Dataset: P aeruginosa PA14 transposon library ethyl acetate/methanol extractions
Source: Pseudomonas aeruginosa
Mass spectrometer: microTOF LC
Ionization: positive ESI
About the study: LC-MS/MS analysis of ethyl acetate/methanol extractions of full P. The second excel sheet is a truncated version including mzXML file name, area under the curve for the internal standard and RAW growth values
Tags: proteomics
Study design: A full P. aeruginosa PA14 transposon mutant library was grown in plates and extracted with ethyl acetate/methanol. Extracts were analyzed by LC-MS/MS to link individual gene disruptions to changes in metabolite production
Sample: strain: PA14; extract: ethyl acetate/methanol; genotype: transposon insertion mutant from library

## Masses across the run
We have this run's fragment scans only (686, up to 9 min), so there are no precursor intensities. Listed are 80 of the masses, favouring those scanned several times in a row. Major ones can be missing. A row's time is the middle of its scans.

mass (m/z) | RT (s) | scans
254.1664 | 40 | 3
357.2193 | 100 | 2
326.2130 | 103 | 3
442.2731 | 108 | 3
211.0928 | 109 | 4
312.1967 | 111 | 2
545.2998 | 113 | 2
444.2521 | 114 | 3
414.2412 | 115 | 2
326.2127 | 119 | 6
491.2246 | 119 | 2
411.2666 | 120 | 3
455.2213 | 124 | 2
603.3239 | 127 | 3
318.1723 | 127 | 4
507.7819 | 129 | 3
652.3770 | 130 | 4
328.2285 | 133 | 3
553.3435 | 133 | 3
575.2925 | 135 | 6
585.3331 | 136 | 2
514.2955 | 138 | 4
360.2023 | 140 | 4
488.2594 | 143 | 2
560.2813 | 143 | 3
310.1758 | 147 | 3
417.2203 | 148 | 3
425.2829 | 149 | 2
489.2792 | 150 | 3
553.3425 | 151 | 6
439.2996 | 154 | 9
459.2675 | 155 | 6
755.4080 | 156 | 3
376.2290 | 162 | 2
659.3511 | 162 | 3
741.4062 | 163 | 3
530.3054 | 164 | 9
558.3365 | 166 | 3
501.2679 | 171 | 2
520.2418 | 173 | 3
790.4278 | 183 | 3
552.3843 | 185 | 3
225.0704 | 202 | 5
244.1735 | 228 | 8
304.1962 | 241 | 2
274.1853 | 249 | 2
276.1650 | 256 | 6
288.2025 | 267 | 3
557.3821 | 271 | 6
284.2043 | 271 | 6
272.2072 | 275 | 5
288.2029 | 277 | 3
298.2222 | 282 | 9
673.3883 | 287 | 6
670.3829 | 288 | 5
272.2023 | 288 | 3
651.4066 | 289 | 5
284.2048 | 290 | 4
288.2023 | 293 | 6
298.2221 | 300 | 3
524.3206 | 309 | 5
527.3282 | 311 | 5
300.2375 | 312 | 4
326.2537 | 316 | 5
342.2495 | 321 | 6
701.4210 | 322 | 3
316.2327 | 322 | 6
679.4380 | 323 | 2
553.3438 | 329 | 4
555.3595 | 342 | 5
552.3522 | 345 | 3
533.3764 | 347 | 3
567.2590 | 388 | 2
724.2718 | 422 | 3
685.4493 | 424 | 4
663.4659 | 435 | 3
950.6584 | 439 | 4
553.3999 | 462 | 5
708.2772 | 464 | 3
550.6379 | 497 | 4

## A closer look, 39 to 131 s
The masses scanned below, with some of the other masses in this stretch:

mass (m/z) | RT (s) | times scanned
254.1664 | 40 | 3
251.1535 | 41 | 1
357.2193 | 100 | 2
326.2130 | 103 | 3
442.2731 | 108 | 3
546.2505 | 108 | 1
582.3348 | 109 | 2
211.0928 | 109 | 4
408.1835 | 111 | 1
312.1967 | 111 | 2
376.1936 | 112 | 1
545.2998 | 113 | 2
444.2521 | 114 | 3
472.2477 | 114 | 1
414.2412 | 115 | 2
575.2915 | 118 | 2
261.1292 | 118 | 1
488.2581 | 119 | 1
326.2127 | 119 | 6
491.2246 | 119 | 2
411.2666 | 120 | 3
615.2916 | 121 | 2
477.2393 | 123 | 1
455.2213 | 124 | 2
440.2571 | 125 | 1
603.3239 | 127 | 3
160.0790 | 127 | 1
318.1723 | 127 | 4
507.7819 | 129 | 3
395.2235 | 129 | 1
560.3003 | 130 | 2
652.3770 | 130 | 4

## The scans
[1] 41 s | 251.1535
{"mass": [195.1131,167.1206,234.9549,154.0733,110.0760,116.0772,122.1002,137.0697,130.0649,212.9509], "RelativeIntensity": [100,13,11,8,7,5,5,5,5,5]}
Best ion formula, uncertain: C12H19N4O2+. A better scan would help confirm this. Confidence 0.71.
Peak assignments:
m/z 130.0649 C9H8N+ (C3H11N3O2 lost)
m/z 137.0697 C7H9N2O+ (C5H10N2O lost)
m/z 195.1131 C10H15N2O2+ (C2H4N2 lost)
Possible structures for C12H18N4O2 [M+H]+ (probability):
Cyclo(histidyl-leucyl), CC(C)CC1NC(=O)C(Cc2cnc[nH]2)NC1=O: 0.23
something else: 0.77

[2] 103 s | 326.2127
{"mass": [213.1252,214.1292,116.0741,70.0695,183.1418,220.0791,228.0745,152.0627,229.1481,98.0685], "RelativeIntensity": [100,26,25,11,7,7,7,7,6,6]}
Best ion formula, uncertain: C21H28NO2+. A better scan would help confirm this. Confidence 0.78.
Peak assignments:
m/z 213.1252 C15H17O+ (C6H11NO lost)

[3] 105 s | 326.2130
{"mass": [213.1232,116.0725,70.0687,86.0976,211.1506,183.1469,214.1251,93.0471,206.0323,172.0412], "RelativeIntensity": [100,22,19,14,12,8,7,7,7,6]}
Best ion formula, uncertain: C21H28NO2+. A better scan would help confirm this. Some main peaks are unassigned, so the spectrum may be mixed.

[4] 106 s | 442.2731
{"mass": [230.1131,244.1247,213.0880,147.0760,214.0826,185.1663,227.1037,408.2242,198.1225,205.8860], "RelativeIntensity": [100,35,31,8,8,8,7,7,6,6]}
Likely formula C20H35N5O6 ([M+H]+, ion C20H36N5O6+). Confidence 0.80.
Peak assignments:
m/z 147.0760 C5H11N2O3+
m/z 185.1663 C10H21N2O+
m/z 198.1225 C9H16N3O2+
m/z 213.0880 C9H13N2O4+
m/z 214.0826 C8H12N3O4+
m/z 227.1037 C10H15N2O4+
m/z 230.1131 C9H16N3O4+
m/z 244.1247 C5H18N5O6+ (C15H18 lost)
m/z 408.2242 C19H30N5O5+
Possible structures for C20H35N5O6 [M+H]+ (probability):
CCC(C)C(N)C(=O)NC(C(=O)N1CCCC1C(=O)NC(CC(N)=O)C(=O)O)C(C)C (in silico): 0.06
CC(C)CC(N)C(=O)NC(C(=O)N1CCCC1C(=O)NC(CC(N)=O)C(=O)O)C(C)C (in silico): 0.04
something else: 0.90

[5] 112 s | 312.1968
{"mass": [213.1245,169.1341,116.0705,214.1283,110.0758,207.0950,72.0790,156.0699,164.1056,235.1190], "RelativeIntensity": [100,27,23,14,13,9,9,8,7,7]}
Best ion formula, uncertain: C20H26NO2+. A better scan would help confirm this. Some main peaks are unassigned, so the spectrum may be mixed.

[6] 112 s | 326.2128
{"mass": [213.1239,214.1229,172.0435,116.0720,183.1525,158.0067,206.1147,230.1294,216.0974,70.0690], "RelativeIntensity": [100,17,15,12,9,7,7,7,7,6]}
Best ion formula, uncertain: C21H28NO2+. A better scan would help confirm this. Some main peaks are unassigned, so the spectrum may be mixed.

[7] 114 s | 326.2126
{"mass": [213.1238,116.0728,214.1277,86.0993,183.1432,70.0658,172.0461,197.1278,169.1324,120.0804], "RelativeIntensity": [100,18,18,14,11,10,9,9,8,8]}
Best ion formula, uncertain: C21H28NO2+. A better scan would help confirm this. Some main peaks are unassigned, so the spectrum may be mixed.

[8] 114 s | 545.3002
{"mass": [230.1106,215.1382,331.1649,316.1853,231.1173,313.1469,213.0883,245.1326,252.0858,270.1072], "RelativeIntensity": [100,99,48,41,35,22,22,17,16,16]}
Best ion formula, uncertain: C23H41N6O9+. A better scan would help confirm this. Confidence 0.73.
Peak assignments:
m/z 215.1382 C10H19N2O3+
m/z 245.1326 C19H17+
m/z 331.1649 C13H23N4O6+
Possible structures for C23H40N6O9 [M+H]+ (probability):
CC(C)C(NC(=O)C1CCCN1C(=O)C(NC(=O)C(CCC(N)=O)NC(=O)C(N)C(C)O)C(C)O)C(=O)O (in silico): 0.14
something else: 0.86

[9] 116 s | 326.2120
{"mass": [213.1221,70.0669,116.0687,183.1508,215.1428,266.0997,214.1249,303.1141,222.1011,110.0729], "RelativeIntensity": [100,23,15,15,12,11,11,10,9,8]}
Best ion formula, uncertain: C16H28N3O4+. A better scan would help confirm this. Confidence 0.77.
Peak assignments:
m/z 70.0669 C4H8N+
m/z 116.0687 C5H10NO2+
m/z 183.1508 C10H19N2O+ (C6H9NO3 lost)
m/z 213.1221 C10H17N2O3+ (C6H11NO lost)
m/z 215.1428 C15H19O+
Possible structures for C16H27N3O4 [M+H]+ (probability):
Ile-Pro-Pro, CCC(C)C(N)C(=O)N1CCCC1C(=O)N1CCCC1C(=O)O: 0.24
Leu-Pro-Pro, CC(C)CC(N)C(=O)N1CCCC1C(=O)N1CCCC1C(=O)O: 0.22
something else: 0.54

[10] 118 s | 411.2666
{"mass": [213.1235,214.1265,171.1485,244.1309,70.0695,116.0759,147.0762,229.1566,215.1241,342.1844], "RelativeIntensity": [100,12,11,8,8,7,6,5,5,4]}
Tentatively CC(C)C(N)C(=O)NC(C(=O)N1CCCC1C(=O)N1CCCC1C(=O)O)C(C)C or a related isomer (C20H34N4O5, [M+H]+). Confidence 0.64. Class: Polypeptides.
Peak assignments:
m/z 147.0762 C5H11N2O3+
m/z 171.1485 C9H19N2O+
m/z 213.1235 C10H17N2O3+ (C10H18N2O2 lost)
m/z 244.1309 C10H18N3O4+ (C10H17NO lost)

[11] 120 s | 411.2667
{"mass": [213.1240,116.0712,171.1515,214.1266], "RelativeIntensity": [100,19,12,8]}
[M+H]+ of C20H34N4O5; probably CC(C)C(N)C(=O)NC(C(=O)N1CCCC1C(=O)N1CCCC1C(=O)O)C(C)C or a near isomer. Confidence 0.77. Class: Polypeptides.
Peak assignments:
m/z 116.0712 C5H10NO2+
m/z 213.1240 C10H17N2O3+ (C10H18N2O2 lost)

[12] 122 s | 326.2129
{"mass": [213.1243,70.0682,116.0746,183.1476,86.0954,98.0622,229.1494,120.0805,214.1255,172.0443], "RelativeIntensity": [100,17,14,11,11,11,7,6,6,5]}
Best ion formula, uncertain: C21H28NO2+. A better scan would help confirm this. Some main peaks are unassigned, so the spectrum may be mixed.

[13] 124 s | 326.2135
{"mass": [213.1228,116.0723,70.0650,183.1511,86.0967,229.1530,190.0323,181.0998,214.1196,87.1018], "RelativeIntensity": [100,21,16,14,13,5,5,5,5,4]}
Best ion formula, uncertain: C21H28NO2+. A better scan would help confirm this. Some main peaks are unassigned, so the spectrum may be mixed.

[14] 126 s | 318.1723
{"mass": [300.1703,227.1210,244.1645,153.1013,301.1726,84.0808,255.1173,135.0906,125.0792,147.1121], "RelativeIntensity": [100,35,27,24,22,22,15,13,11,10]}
Best ion formula, uncertain: C18H24NO4+. A better scan would help confirm this. Some main peaks are unassigned, so the spectrum may be mixed.

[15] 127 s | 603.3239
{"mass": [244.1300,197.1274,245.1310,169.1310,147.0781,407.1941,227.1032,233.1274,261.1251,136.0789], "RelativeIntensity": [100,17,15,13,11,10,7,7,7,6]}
[M+H]+ of C29H42N6O8; probably CC(C)C(N)C(=O)N1CCCC1C(=O)NC(Cc1ccc(O)cc1)C(=O)N1CCCC1C(=O)NC(CCC(N)=O)C(=O)O or a near isomer. Confidence 0.77. Class: Polypeptides.
Peak assignments:
m/z 147.0781 C5H11N2O3+
m/z 197.1274 C10H17N2O2+
m/z 233.1274 C13H17N2O2+
m/z 244.1300 C10H18N3O4+

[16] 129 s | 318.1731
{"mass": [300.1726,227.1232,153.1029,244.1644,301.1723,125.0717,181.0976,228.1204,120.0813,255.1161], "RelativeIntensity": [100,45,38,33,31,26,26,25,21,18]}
Best ion formula, uncertain: C18H24NO4+. A better scan would help confirm this. Some main peaks are unassigned, so the spectrum may be mixed.

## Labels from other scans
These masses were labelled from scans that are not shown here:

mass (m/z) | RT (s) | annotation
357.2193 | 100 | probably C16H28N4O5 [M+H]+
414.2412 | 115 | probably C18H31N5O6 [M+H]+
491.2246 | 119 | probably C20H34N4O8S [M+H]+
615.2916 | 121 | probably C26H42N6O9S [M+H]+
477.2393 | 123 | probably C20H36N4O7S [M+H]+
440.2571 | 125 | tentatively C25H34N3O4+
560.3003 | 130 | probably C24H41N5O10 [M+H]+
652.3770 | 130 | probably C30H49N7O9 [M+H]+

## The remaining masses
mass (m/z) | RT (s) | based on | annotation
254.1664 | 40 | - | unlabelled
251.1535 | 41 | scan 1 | tentatively C12H19N4O2+
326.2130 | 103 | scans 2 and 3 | tentatively C21H28NO2+
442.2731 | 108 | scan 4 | probably C20H35N5O6 [M+H]+
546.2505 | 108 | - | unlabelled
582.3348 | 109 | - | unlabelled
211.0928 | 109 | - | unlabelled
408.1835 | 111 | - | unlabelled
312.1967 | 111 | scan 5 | tentatively C20H26NO2+ (the spectrum may be mixed)
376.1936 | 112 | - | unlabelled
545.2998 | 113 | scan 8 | tentatively C23H41N6O9+
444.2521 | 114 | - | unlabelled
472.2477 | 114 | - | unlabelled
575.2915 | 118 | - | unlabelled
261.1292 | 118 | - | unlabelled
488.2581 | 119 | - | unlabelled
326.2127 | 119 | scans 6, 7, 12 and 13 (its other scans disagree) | tentatively C21H28NO2+ (the spectrum may be mixed)
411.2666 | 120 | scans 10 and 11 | likely CC(C)C(N)C(=O)NC(C(=O)N1CCCC1C(=O)N1CCCC1C(=O)O)C(C)C or an isomer, C20H34N4O5 [M+H]+
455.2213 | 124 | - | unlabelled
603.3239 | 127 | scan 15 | likely CC(C)C(N)C(=O)N1CCCC1C(=O)NC(Cc1ccc(O)cc1)C(=O)N1CCCC1C(=O)NC(CCC(N)=O)C(=O)O or an isomer, C29H42N6O8 [M+H]+
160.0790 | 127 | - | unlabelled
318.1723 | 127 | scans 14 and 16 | tentatively C18H24NO4+ (the spectrum may be mixed)
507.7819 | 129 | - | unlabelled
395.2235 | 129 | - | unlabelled